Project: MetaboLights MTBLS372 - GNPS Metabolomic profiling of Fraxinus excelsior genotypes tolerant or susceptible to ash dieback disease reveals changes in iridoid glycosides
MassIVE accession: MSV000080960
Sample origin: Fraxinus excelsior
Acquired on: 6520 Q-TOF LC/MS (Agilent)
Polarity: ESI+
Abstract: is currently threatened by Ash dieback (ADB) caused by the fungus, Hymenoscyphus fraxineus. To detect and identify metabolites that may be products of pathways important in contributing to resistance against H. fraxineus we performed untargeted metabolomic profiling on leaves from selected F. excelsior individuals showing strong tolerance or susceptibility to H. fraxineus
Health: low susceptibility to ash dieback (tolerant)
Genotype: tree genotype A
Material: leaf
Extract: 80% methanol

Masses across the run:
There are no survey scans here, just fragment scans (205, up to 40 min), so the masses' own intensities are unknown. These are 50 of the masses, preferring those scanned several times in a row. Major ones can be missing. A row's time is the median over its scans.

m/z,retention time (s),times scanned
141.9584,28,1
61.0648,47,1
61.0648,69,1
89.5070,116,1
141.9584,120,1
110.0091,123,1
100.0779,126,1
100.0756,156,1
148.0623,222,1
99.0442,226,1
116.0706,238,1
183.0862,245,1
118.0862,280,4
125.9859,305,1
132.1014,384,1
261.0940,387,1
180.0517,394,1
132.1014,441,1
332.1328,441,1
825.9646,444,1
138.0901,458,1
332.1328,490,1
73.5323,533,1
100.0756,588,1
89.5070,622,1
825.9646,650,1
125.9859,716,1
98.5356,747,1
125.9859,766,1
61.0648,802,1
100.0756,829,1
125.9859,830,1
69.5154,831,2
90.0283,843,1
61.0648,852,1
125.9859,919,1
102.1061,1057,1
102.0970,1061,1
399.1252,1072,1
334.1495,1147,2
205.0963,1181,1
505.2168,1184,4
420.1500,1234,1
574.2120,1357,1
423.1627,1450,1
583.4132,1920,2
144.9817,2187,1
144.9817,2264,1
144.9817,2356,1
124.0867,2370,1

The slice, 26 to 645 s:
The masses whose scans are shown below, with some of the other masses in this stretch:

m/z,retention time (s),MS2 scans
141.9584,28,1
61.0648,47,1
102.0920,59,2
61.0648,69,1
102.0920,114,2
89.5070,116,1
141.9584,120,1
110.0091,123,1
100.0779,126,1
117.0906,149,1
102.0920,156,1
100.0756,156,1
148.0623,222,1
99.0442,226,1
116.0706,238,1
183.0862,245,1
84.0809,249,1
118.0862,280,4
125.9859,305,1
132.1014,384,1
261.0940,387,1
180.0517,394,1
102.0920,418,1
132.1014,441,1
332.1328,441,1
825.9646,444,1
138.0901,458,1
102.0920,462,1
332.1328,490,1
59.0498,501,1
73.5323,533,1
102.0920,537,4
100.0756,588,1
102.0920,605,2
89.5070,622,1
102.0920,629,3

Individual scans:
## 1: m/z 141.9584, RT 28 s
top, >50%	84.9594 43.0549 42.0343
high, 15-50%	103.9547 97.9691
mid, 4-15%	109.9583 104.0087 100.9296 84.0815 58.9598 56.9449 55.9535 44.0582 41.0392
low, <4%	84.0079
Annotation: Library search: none. Formula: undetermined. Neutral losses: CO2 to 97.9691.

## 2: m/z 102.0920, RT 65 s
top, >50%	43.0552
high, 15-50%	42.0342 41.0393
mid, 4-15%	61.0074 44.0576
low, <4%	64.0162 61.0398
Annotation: Ion formula probably C5H12NO+. Estimated probability 0.87.
Annotated peaks:
- m/z 41.0393 C3H5+ (loss of C2H7NO)
- m/z 42.0342 C2H4N+ (loss of C3H8O)
- m/z 43.0552 C3H7+ (loss of C2H5NO)

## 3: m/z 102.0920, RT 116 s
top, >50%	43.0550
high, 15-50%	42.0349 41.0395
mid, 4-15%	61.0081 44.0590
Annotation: Ion formula probably C5H12NO+. Estimated probability 0.87.
Annotated peaks:
- m/z 41.0395 C3H5+ (loss of C2H7NO)
- m/z 43.0550 C3H7+ (loss of C2H5NO)

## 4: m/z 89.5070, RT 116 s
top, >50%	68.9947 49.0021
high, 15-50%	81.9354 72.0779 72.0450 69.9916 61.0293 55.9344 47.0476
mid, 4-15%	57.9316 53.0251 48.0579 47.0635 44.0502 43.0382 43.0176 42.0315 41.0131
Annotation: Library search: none. Formula: undetermined.

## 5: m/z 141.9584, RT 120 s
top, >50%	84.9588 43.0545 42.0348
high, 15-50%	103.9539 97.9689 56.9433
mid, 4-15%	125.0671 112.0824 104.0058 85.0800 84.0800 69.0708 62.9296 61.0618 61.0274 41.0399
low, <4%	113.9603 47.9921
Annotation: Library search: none. Formula: undetermined. Neutral losses: CO2 to 97.9689.

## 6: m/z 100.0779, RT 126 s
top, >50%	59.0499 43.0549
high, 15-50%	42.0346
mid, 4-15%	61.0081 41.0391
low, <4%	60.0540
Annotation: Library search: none. Formula: undetermined. Small ions: 59.0499 C3H7O+, 43.0549 C3H7+, 42.0346 C2H4N+, 41.0391 C3H5+.

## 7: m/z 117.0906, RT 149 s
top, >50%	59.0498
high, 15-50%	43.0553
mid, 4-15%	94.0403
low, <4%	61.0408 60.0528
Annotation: Ion formula probably C6H13O2+. This spectrum alone may not be enough to confirm it. Estimated probability 0.63.
Annotated peaks:
- m/z 59.0498 C3H7O+ (loss of C3H6O)

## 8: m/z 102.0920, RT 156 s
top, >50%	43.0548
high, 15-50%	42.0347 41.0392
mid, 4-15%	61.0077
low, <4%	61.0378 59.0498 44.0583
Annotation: Ion formula probably C5H12NO+. Estimated probability 0.87.
Annotated peaks:
- m/z 41.0392 C3H5+ (loss of C2H7NO)
- m/z 42.0347 C2H4N+ (loss of C3H8O)
- m/z 43.0548 C3H7+ (loss of C2H5NO)

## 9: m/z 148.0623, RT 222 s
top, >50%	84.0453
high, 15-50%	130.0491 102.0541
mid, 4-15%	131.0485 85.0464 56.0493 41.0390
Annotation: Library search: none. Formula: undetermined. Neutral losses: CH2O2 + H2O to 84.0453. Small ions: 56.0493 C3H6N+.

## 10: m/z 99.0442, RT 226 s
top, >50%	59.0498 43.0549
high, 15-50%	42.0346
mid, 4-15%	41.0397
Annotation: Ion formula probably C5H7O2+. Another ion of the same compound would help confirm this. Estimated probability 0.88.
Annotated peaks:
- m/z 43.0549 C3H7+ (loss of C2O2)

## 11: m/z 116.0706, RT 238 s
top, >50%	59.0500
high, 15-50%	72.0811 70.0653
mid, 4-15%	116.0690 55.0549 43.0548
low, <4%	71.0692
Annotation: Ion C5H10NO2+, likely [M+H]+ of C5H9NO2; structure open. Estimated probability 0.94.
Annotated peaks:
- m/z 43.0548 C3H7+ (loss of C2H3NO2)
- m/z 55.0549 C4H7+ (loss of CH3NO2)
- m/z 59.0500 C3H7O+ (loss of C2H3NO)
- m/z 70.0653 C4H8N+ (loss of CH2O2)
- m/z 72.0811 C4H10N+ (loss of CO2)
- m/z 116.0690 C5H10NO2+ precursor

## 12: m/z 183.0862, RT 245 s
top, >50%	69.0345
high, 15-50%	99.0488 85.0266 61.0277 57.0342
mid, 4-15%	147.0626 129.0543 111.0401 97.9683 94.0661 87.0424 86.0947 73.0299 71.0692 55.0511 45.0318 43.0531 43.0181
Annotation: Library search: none. Formula: undetermined. Small ions: 61.0277 C2H5O2+, 57.0342 C3H5O+.

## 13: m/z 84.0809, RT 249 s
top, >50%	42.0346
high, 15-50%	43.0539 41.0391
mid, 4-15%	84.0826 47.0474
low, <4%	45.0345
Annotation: Ion C5H10N+, likely [M+H]+ of C5H9N; structure open. Estimated probability 0.87.
Ranked candidates for C5H9N [M+H]+:
- Isovaleronitrile, CC(C)CC#N (0.20)
- something else (0.80)
Annotated peaks:
- m/z 41.0391 C3H5+ (loss of C2H5N)
- m/z 42.0346 C2H4N+ (loss of C3H6)
- m/z 43.0539 C3H7+ (loss of C2H3N)

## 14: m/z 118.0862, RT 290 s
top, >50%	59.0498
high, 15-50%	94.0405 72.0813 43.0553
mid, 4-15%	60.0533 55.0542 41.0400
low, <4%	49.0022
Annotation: Ion formula probably C5H12NO2+. This spectrum alone may not be enough to confirm it. Estimated probability 0.66.
Annotated peaks:
- m/z 55.0542 C4H7+ (loss of CH5NO2)
- m/z 59.0498 C3H7O+ (loss of C2H5NO)
- m/z 72.0813 C4H10N+ (loss of CH2O2)

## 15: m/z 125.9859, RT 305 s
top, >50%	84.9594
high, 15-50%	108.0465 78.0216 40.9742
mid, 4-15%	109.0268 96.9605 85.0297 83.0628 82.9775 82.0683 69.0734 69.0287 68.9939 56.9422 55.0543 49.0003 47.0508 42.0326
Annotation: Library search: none. Formula: undetermined.

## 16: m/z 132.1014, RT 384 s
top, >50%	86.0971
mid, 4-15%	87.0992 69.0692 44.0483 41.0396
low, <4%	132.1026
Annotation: [M+H]+ of C6H13NO2; probably Leucine, CC(C)CC(N)C(=O)O or a near isomer. Estimated probability 0.71.
Annotated peaks:
- m/z 44.0483 C2H6N+ (loss of C4H8O2)
- m/z 69.0692 C5H9+ (loss of CH5NO2)
- m/z 86.0971 C5H12N+ (loss of CH2O2)
- m/z 132.1026 C6H14NO2+ precursor

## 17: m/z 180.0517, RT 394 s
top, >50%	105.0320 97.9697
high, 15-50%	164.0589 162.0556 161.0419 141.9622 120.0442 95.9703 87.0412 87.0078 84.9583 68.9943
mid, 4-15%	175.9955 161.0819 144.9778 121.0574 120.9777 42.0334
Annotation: Ion formula probably C6H6N5O2+. Some main peaks are unassigned, so the spectrum may be mixed.

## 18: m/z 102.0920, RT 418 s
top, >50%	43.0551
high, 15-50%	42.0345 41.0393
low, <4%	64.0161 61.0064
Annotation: Ion formula probably C5H12NO+. Estimated probability 0.87.
Annotated peaks:
- m/z 41.0393 C3H5+ (loss of C2H7NO)
- m/z 42.0345 C2H4N+ (loss of C3H8O)
- m/z 43.0551 C3H7+ (loss of C2H5NO)

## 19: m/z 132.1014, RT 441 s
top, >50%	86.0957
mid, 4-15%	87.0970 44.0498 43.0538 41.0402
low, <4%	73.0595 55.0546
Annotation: Tentative: Leucine (C6H13NO2, [M+H]+), CC(C)CC(N)C(=O)O, or a close isomer. The spectrum does not separate it from Norleucine (CCCCC(N)C(=O)O).
Annotated peaks:
- m/z 43.0538 C3H7+ (loss of C3H7NO2)
- m/z 44.0498 C2H6N+ (loss of C4H8O2)
- m/z 86.0957 C5H12N+ (loss of CH2O2)

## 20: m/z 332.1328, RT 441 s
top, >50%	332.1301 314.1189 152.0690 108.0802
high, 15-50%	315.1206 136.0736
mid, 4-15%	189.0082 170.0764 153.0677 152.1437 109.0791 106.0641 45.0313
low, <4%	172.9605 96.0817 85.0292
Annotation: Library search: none. Candidate ion formulas, none certain: C12H23NNaO8+, score 0.30. Neutral losses: C6H12O6 to 152.0690. Small ions: 152.1437 C10H18N+, 108.0802 C7H10N+.

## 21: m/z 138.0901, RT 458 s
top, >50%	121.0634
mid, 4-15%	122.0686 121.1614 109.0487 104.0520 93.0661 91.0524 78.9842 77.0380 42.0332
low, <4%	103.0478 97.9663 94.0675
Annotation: The ion is C8H12NO+. Estimated probability 0.97. Likely class: Benzene and substituted derivatives. This scan alone may not settle the call.
Annotated peaks:
- m/z 42.0332 C2H4N+ (loss of C6H8O)
- m/z 77.0380 C6H5+ (loss of C2H7NO)
- m/z 121.0634 C8H9O+ (loss of NH3)

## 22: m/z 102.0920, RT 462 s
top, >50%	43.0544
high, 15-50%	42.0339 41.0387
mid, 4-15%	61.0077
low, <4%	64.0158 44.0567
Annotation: Ion formula probably C5H12NO+. Estimated probability 0.87.
Annotated peaks:
- m/z 41.0387 C3H5+ (loss of C2H7NO)
- m/z 42.0339 C2H4N+ (loss of C3H8O)
- m/z 43.0544 C3H7+ (loss of C2H5NO)

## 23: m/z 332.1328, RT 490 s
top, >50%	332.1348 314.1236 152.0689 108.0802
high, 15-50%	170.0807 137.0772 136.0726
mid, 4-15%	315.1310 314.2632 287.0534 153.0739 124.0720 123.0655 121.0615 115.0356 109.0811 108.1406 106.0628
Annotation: Tentatively Pyridoxine + O-Hex, Cc1ncc(COC2OC(CO)C(O)C(O)C2O)c(CO)c1O or a related isomer (C14H21NO8, [M+H]+). Estimated probability 0.65. Likely class: Pyridines and derivatives.
Ranked candidates for C14H21NO8 [M+H]+:
- Pyridoxine + O-Hex, Cc1ncc(COC2OC(CO)C(O)C(O)C2O)c(CO)c1O (0.23)
- Cc1ncc(COCC2OC(O)C(O)C(O)C2O)c(CO)c1O (0.06)
- Cc1ncc(COC2(CO)OC(CO)C(O)C2O)c(CO)c1O (0.04)
- something else (0.67)
Annotated peaks:
- m/z 108.0802 C7H10N+
- m/z 123.0655 C4H11O4+
- m/z 152.0689 C8H10NO2+
- m/z 170.0807 C8H12NO3+
- m/z 314.1236 C14H20NO7+ (loss of H2O)
- m/z 315.1310 C14H21NO7+•
- m/z 332.1348 C14H22NO8+ precursor

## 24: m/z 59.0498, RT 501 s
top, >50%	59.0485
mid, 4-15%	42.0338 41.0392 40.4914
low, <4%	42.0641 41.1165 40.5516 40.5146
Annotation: Ion formula probably C3H7O+.

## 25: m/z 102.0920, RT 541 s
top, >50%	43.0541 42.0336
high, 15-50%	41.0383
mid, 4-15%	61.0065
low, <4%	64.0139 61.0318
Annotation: Ion formula probably C5H12NO+. Estimated probability 0.87.
Annotated peaks:
- m/z 41.0383 C3H5+ (loss of C2H7NO)
- m/z 42.0336 C2H4N+ (loss of C3H8O)
- m/z 43.0541 C3H7+ (loss of C2H5NO)

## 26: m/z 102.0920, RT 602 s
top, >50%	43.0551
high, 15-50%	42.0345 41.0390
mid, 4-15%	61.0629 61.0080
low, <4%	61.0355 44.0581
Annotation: Ion formula probably C5H12NO+. Estimated probability 0.87.
Annotated peaks:
- m/z 41.0390 C3H5+ (loss of C2H7NO)
- m/z 42.0345 C2H4N+ (loss of C3H8O)
- m/z 43.0551 C3H7+ (loss of C2H5NO)

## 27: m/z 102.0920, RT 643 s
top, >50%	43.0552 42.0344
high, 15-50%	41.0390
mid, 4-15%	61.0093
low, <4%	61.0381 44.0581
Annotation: Ion formula probably C5H12NO+. Estimated probability 0.87.
Annotated peaks:
- m/z 41.0390 C3H5+ (loss of C2H7NO)
- m/z 42.0344 C2H4N+ (loss of C3H8O)
- m/z 43.0552 C3H7+ (loss of C2H5NO)

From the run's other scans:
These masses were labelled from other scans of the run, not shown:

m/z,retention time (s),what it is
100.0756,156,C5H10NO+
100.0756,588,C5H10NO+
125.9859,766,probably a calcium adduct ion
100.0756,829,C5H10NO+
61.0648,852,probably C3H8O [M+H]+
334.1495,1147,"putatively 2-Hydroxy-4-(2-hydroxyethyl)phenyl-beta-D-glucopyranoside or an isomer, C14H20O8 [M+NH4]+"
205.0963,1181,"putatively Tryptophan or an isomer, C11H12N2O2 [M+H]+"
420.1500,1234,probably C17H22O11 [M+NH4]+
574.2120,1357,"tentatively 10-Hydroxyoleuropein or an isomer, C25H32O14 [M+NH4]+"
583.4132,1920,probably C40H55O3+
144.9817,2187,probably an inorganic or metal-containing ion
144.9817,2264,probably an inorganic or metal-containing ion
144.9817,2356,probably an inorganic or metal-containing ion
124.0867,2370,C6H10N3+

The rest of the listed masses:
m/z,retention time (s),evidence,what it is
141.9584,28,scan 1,unknown
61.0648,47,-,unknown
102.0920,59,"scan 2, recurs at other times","tentatively C5H12NO+ (perhaps background, or a peak's tail)"
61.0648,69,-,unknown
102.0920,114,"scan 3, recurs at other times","tentatively C5H12NO+ (perhaps background, or a peak's tail)"
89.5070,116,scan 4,unknown
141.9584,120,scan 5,unknown
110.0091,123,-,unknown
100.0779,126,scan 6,unknown
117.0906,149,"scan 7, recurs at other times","tentatively C6H13O2+ (perhaps background, or a peak's tail)"
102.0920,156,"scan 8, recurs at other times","tentatively C5H12NO+ (perhaps background, or a peak's tail)"
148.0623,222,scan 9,unknown
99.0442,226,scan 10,tentatively C5H7O2+
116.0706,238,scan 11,probably C5H9NO2 [M+H]+
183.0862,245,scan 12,unknown
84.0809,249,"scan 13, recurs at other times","probably C5H9N [M+H]+ (perhaps background, or a peak's tail)"
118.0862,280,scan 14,tentatively C5H12NO2+
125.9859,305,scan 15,unknown
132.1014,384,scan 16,"likely Leucine or an isomer, C6H13NO2 [M+H]+"
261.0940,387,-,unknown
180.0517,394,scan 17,tentatively C6H6N5O2+ (the spectrum may be mixed)
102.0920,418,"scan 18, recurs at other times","tentatively C5H12NO+ (perhaps background, or a peak's tail)"
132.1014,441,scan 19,"tentatively Leucine or an isomer, C6H13NO2 [M+H]+"
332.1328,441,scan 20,unknown
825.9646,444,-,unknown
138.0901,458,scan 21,probably C8H12NO+
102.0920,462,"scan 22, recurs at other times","tentatively C5H12NO+ (perhaps background, or a peak's tail)"
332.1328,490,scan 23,"tentatively Pyridoxine + O-Hex or an isomer, C14H21NO8 [M+H]+"
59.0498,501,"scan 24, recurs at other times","tentatively C3H7O+ (perhaps background, or a peak's tail)"
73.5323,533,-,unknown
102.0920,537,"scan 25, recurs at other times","tentatively C5H12NO+ (perhaps background, or a peak's tail)"
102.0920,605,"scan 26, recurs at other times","tentatively C5H12NO+ (perhaps background, or a peak's tail)"
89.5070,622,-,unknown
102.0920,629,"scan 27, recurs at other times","tentatively C5H12NO+ (perhaps background, or a peak's tail)"
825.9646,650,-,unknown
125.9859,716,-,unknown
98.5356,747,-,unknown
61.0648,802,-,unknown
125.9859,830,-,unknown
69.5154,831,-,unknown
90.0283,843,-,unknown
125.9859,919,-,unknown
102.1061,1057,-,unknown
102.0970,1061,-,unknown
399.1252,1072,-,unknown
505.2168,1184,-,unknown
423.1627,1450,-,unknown